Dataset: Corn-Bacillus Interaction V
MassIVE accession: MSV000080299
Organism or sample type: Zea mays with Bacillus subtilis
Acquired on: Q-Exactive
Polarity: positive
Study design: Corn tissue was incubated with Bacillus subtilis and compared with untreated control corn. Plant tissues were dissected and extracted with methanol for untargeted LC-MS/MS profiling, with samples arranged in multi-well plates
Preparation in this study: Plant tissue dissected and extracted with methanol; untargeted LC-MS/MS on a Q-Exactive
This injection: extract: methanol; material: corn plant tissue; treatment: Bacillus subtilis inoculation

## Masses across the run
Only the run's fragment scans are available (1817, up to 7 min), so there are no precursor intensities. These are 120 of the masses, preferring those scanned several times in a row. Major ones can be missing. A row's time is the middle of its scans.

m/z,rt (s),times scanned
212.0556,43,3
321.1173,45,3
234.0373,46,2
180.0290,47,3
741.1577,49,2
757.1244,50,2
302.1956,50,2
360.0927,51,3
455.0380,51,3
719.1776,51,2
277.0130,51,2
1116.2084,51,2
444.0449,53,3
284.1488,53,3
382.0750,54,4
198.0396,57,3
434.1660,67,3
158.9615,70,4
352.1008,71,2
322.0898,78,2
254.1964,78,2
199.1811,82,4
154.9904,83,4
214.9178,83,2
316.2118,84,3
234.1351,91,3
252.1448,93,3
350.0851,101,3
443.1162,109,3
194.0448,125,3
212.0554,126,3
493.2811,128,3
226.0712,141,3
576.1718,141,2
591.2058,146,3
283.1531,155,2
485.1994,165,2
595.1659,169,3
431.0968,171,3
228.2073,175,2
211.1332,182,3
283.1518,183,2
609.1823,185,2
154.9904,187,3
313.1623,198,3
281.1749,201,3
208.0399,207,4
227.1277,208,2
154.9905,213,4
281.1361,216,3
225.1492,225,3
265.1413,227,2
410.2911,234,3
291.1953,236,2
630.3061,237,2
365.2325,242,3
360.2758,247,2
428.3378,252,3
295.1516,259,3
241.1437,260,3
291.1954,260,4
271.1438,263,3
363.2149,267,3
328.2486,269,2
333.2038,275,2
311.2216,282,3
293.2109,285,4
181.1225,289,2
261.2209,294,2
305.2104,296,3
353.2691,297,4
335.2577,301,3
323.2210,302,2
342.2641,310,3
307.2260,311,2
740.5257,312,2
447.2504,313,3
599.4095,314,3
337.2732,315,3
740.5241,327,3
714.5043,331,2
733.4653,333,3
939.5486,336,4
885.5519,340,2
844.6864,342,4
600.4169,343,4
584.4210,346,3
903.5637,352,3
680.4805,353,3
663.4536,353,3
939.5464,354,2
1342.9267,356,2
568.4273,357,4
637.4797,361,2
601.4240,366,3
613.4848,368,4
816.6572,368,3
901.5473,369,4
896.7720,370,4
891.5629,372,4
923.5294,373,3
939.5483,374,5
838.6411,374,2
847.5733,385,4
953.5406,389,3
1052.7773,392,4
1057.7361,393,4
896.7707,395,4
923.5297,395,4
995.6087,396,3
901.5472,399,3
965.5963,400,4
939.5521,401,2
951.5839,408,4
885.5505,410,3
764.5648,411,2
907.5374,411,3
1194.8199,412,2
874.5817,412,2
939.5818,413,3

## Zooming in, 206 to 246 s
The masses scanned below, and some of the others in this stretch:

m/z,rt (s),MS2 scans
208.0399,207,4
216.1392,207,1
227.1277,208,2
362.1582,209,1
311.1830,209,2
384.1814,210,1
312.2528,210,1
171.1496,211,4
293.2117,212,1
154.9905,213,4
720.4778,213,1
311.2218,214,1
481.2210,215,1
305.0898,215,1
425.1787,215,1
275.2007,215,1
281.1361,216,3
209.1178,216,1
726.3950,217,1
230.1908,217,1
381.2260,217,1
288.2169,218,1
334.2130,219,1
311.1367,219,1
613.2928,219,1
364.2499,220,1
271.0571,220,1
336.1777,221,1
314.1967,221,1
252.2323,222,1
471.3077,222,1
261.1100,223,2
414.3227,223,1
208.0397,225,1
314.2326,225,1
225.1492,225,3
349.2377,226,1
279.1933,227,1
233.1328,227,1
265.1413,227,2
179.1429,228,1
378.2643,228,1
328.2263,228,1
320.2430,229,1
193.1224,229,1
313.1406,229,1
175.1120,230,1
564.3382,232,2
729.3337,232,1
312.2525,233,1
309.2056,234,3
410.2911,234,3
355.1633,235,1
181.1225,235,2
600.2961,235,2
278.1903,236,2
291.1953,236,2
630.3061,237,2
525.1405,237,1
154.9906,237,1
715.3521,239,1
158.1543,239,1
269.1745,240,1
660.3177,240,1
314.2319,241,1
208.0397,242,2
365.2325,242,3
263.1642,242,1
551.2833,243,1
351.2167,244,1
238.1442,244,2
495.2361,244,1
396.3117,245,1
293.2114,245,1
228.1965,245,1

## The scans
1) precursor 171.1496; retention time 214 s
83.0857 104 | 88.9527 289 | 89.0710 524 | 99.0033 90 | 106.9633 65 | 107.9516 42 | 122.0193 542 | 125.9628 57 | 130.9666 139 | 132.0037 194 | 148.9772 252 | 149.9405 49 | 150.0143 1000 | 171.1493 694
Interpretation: Best ion formula, uncertain: C9H19N2O+. The call may need more than this one scan. Much of the strong signal is not assigned to this ion.

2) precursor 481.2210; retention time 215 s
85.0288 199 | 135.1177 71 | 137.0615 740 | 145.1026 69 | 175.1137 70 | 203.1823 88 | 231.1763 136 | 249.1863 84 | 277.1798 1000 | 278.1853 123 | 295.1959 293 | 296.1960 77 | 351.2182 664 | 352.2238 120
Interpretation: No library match. No confident formula. Fragments with one fitting formula: 85.0288 C4H5O2+.

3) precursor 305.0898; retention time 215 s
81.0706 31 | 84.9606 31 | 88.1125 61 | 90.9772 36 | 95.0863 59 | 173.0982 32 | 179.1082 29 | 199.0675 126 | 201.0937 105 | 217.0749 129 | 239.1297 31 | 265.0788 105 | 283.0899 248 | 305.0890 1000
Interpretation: Best ion formula, uncertain: C16H14N2NaO3+.

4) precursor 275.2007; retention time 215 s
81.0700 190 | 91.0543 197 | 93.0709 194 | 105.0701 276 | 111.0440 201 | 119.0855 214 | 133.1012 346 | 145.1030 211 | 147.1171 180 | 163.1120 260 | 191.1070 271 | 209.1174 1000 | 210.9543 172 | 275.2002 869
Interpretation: The ion is C18H27O2+. This scan alone may not settle the call.
Fragment ions:
81.0700 = C6H9+
91.0543 = C7H7+
93.0709 = C7H9+
105.0701 = C8H9+
111.0440 = C6H7O2+
119.0855 = C9H11+
133.1012 = C10H13+
147.1171 = C11H15+
163.1120 = C11H15O+
191.1070 = C12H15O2+
275.2002 = C18H27O2+ (precursor)

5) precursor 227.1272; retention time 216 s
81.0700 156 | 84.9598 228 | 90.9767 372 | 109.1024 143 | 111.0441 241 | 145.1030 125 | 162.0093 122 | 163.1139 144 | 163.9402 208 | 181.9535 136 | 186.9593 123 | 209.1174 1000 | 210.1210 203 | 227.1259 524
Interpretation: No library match. No confident formula. Neutral losses: H2O to 209.1174, C6H10O4 to 81.0700. Fragments with one fitting formula: 111.0441 C6H7O2+, 81.0700 C6H9+.

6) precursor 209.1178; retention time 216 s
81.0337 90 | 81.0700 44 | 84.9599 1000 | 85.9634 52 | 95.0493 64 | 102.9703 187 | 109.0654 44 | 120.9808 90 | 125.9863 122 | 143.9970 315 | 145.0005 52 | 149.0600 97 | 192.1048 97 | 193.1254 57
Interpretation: Best ion formula, uncertain: C12H17O3+. Another ion of the same compound would help confirm this. Much of the strong signal is not assigned to this ion.

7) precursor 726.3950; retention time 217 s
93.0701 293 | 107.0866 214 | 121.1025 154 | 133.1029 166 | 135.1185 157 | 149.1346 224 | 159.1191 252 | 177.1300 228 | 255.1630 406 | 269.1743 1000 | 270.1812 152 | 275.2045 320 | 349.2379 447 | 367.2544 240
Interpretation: Best ion formula, uncertain: C33H60NO16+. This scan alone may not settle the call.
Fragment ions:
93.0701 = C7H9+
255.1630 = C17H21NO+•
269.1743 = C15H25O4+
349.2379 = C21H33O4+

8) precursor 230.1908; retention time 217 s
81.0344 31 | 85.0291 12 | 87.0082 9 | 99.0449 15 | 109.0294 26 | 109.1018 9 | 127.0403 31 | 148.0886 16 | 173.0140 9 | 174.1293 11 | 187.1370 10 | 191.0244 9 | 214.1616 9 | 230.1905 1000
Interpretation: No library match. No confident formula. Neutral losses: C4H8 to 174.1293. Fragments with one fitting formula: 109.1018 C8H13+.

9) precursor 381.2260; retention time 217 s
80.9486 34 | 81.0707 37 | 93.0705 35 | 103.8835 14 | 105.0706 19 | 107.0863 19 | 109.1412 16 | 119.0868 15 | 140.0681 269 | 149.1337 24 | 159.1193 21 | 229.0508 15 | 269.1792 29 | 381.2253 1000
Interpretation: Best ion formula, uncertain: C21H33O6+. This scan alone may not settle the call.

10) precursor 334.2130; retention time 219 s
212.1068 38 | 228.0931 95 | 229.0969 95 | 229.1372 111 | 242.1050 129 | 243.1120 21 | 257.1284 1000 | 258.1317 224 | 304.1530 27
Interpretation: Best ion formula, uncertain: C18H28N3O3+.
Fragment ions:
257.1284 = C15H17N2O2+

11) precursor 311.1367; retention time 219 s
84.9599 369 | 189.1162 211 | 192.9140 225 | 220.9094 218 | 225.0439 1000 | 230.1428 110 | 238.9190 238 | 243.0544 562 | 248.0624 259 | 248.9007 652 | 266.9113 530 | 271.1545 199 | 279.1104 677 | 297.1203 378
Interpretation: The ion is C16H20N2NaO3+. Another ion of the same compound would help confirm this. Much of the strong signal is not assigned to this ion.

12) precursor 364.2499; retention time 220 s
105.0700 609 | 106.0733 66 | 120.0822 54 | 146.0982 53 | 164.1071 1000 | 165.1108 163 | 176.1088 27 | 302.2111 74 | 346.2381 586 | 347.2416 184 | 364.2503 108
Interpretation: Best ion formula, uncertain: C21H34NO4+.
Fragment ions:
105.0700 = C8H9+
164.1071 = C10H14NO+
302.2111 = C19H28NO2+
346.2381 = C21H32NO3+
364.2503 = C21H34NO4+ (precursor)

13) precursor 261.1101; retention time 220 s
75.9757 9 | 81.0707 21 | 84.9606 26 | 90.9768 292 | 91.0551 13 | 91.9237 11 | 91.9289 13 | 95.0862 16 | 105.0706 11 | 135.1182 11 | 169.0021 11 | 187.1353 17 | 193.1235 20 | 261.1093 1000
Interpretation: Best ion formula, uncertain: C13H18NaO4+. Another ion of the same compound would help confirm this.

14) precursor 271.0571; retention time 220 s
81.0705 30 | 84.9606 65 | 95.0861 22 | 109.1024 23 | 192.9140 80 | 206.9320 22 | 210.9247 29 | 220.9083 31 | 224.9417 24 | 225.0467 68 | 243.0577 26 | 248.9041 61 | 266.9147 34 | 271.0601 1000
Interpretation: Likely inorganic or metal-containing ion.

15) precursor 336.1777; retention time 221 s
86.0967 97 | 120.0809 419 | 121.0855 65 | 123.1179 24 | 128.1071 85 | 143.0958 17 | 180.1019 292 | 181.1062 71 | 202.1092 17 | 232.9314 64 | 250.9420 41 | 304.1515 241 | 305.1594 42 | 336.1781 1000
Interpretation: Best ion formula, uncertain: C16H27NNaO5+. Another ion of the same compound would help confirm this.
Fragment ions:
86.0967 = C5H12N+
120.0809 = C8H10N+
128.1071 = C7H14NO+
180.1019 = C10H14NO2+
304.1515 = C15H23NNaO4+
305.1594 = C15H24NNaO4+•
336.1781 = C16H27NNaO5+ (precursor)

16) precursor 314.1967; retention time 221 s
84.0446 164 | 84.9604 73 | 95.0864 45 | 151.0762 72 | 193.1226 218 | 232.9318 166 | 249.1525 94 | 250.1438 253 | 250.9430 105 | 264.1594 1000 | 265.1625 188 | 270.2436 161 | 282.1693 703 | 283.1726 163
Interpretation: Best ion formula, uncertain: C16H28NO5+.
Fragment ions:
84.0446 = C4H6NO+
95.0864 = C7H11+
151.0762 = C9H11O2+
193.1226 = C12H17O2+
250.1438 = C14H20NO3+
264.1594 = C15H22NO3+
282.1693 = C15H24NO4+

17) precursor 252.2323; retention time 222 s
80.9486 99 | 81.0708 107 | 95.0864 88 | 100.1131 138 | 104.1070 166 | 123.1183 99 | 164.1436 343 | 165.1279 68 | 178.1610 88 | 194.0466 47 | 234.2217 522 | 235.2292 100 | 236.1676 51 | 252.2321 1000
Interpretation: C16H30NO+; most likely C16H29NO as [M+H]+. No structure assigned.
Fragment ions:
81.0708 = C6H9+
95.0864 = C7H11+
104.1070 = C5H14NO+
164.1436 = C11H18N+
165.1279 = C11H17O+
234.2217 = C16H28N+
252.2321 = C16H30NO+ (precursor)

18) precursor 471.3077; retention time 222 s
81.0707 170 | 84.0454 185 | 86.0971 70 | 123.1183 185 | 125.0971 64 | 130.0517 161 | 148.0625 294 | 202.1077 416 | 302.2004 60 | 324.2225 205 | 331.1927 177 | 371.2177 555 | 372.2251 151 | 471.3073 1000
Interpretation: Best ion formula, uncertain: C24H43N2O7+. This scan alone may not settle the call.
Fragment ions:
81.0707 = C6H9+
84.0454 = C4H6NO+
86.0971 = C5H12N+
125.0971 = C8H13O+
130.0517 = C8H6N2+•
148.0625 = C8H8N2O+•
202.1077 = C9H16NO4+
371.2177 = C18H31N2O6+
372.2251 = C18H32N2O6+•
471.3073 = C24H43N2O7+ (precursor)

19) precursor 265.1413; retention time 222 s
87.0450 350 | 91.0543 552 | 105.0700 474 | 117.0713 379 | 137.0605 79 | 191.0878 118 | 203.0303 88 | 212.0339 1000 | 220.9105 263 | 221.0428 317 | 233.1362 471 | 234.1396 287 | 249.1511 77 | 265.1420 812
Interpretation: Best ion formula, uncertain: C13H22NaO4+. This scan alone may not settle the call.

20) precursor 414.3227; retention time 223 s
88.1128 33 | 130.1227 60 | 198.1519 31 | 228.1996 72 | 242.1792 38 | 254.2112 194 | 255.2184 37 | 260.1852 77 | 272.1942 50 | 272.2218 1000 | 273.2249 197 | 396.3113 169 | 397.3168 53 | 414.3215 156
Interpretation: Best ion formula, uncertain: C23H44NO5+. This scan alone may not settle the call.
Fragment ions:
130.1227 = C7H16NO+
254.2112 = C15H28NO2+
260.1852 = C13H26NO4+
272.2218 = C15H30NO3+
396.3113 = C23H42NO4+
414.3215 = C23H44NO5+ (precursor)

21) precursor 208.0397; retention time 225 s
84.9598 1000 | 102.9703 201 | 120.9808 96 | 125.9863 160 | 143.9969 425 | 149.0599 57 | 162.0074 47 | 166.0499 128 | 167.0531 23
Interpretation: Probably not a sample metabolite as such: calcium adduct ion, CaC7H10N3O2+.

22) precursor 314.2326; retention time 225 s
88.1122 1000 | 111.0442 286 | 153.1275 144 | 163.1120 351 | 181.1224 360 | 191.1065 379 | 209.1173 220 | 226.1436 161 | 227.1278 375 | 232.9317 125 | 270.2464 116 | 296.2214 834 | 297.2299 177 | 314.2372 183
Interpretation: Best ion formula, uncertain: C17H32NO4+.
Fragment ions:
88.1122 = C5H14N+
111.0442 = C6H7O2+
153.1275 = C10H17O+
163.1120 = C11H15O+
181.1224 = C11H17O2+
226.1436 = C12H20NO3+
227.1278 = C12H19O4+
296.2214 = C17H30NO3+

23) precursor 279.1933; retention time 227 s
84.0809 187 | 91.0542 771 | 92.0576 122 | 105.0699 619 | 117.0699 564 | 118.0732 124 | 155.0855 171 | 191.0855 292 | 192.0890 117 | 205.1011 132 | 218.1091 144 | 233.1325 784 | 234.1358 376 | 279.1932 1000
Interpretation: The ion is C20H24N+. The selected precursor is its M+1 isotope peak.

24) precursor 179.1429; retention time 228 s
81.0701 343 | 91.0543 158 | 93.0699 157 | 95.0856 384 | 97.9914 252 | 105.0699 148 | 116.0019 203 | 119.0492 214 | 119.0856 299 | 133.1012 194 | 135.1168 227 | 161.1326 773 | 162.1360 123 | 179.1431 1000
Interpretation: C12H19O+; most likely C12H18O as [M+H]+. No structure assigned.
Fragment ions:
81.0701 = C6H9+
91.0543 = C7H7+
93.0699 = C7H9+
95.0856 = C7H11+
105.0699 = C8H9+
119.0856 = C9H11+
133.1012 = C10H13+
135.1168 = C10H15+
161.1326 = C12H17+
179.1431 = C12H19O+ (precursor)

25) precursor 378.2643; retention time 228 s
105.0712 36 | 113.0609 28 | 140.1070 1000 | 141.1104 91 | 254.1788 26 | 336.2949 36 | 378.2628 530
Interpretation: Best ion formula, uncertain: C22H36NO4+. This scan alone may not settle the call.
Fragment ions:
140.1070 = C8H14NO+
378.2628 = C22H36NO4+ (precursor)

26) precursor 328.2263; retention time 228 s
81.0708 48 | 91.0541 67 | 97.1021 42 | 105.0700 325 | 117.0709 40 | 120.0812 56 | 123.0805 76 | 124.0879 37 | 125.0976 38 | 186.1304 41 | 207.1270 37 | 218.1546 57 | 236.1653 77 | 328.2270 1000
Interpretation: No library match. Tentative formulas, best first: C21H30NO2+, score 0.90. The first would be C21H29NO2 as [M+H]+. Under C21H30NO2+: fragments: 236.1653 C14H22NO2+, 218.1546 C14H20NO+, 123.0805 C8H11O+, 120.0812 C8H10N+, 105.0700 C8H9+, 97.1021 C7H13+, 91.0541 C7H7+, 81.0708 C6H9+.

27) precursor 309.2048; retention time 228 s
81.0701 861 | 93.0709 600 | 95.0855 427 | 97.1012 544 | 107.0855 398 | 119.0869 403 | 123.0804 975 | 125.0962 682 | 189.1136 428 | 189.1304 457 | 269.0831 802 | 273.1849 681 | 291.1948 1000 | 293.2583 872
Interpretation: Best ion formula, uncertain: C18H29O4+. This scan alone may not settle the call.

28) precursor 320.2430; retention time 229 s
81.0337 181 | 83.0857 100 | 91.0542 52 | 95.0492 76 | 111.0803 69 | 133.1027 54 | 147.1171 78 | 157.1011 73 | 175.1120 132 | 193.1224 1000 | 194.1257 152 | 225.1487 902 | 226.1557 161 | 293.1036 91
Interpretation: Best ion formula, uncertain: C16H34NO5+. The call may need more than this one scan.
Fragment ions:
81.0337 = C5H5O+
83.0857 = C6H11+
91.0542 = C7H7+
95.0492 = C6H7O+
111.0803 = C7H11O+
147.1171 = C11H15+
157.1011 = C12H13+
175.1120 = C12H15O+
225.1487 = C13H21O3+

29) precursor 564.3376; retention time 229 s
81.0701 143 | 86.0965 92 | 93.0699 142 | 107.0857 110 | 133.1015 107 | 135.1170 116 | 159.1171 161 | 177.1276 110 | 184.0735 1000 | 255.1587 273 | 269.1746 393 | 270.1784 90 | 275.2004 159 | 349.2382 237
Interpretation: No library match. No confident formula. Fragments with one fitting formula: 159.1171 C12H15+, 135.1170 C10H15+, 133.1015 C10H13+, 107.0857 C8H11+, 93.0699 C7H9+, 86.0965 C5H12N+, 81.0701 C6H9+.

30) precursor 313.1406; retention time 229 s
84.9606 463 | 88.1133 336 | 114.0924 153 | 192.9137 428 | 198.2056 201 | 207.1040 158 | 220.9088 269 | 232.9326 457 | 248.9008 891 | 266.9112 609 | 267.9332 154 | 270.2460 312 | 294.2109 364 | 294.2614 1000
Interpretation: Best ion formula, uncertain: C17H22NaO4+. Another ion of the same compound would help confirm this. Much of the strong signal is not assigned to this ion.

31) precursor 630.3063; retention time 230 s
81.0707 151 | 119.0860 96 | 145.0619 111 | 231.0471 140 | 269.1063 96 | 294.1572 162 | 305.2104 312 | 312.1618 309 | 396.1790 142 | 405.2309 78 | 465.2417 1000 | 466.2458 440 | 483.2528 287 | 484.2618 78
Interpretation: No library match. No confident formula. Fragments with one fitting formula: 119.0860 C9H11+, 81.0707 C6H9+.

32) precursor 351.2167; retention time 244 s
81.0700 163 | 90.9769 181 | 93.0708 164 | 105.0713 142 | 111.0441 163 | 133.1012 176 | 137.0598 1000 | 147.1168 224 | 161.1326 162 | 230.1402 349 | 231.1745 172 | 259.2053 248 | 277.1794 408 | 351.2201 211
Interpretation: The ion is C20H31O5+.
Fragment ions:
81.0700 = C6H9+
93.0708 = C7H9+
111.0441 = C6H7O2+
133.1012 = C10H13+
137.0598 = C8H9O2+
147.1168 = C11H15+
161.1326 = C12H17+
231.1745 = C16H23O+
259.2053 = C18H27O+
277.1794 = C17H25O3+
351.2201 = C20H31O5+ (precursor)

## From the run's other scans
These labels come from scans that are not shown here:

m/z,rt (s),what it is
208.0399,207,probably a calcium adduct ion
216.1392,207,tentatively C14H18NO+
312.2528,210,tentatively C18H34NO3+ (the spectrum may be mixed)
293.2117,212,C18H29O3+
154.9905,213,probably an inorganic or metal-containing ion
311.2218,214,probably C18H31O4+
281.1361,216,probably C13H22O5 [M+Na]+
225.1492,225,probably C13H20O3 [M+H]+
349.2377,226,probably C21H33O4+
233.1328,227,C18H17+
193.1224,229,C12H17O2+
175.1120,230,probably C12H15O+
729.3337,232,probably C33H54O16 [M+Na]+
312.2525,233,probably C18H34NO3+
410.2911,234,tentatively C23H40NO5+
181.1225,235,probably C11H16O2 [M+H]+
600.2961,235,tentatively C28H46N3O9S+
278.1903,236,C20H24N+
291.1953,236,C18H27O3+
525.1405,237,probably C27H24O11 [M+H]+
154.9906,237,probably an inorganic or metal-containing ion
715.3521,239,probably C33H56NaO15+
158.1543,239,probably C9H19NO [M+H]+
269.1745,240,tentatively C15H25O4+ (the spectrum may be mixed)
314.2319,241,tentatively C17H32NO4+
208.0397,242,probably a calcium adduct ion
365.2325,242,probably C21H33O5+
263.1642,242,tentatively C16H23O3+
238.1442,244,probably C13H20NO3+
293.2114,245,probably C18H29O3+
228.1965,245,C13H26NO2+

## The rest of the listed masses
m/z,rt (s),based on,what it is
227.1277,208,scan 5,unlabelled
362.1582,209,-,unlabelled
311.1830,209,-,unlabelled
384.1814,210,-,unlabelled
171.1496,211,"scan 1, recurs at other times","tentatively C9H19N2O+ (the spectrum may be mixed) (perhaps background, or a peak's tail)"
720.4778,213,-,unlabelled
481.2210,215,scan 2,unlabelled
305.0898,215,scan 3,tentatively C16H14N2NaO3+
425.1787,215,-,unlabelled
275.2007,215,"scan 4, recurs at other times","probably C18H27O2+ (perhaps background, or a peak's tail)"
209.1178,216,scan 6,tentatively C12H17O3+ (the spectrum may be mixed)
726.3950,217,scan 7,tentatively C33H60NO16+
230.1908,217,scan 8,unlabelled
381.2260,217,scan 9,tentatively C21H33O6+
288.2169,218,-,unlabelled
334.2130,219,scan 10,tentatively C18H28N3O3+
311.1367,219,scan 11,probably C16H20N2NaO3+ (the spectrum may be mixed)
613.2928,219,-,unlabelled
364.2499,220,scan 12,tentatively C21H34NO4+
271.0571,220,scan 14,probably an inorganic or metal-containing ion
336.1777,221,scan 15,tentatively C16H27NNaO5+
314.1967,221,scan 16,tentatively C16H28NO5+
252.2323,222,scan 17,probably C16H29NO [M+H]+
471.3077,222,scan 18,tentatively C24H43N2O7+
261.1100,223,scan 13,tentatively C13H18NaO4+
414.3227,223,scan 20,tentatively C23H44NO5+
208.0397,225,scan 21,probably a calcium adduct ion
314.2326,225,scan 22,tentatively C17H32NO4+
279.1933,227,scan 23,perhaps an isotope peak of C20H24N+
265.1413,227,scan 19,tentatively C13H22NaO4+
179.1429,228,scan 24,probably C12H18O [M+H]+
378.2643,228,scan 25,tentatively C22H36NO4+
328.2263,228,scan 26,unlabelled
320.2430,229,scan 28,tentatively C16H34NO5+
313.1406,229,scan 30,tentatively C17H22NaO4+ (the spectrum may be mixed)
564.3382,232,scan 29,unlabelled
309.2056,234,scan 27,tentatively C18H29O4+
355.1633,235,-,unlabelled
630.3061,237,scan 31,unlabelled
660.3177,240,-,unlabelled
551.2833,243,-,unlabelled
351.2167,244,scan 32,C20H31O5+
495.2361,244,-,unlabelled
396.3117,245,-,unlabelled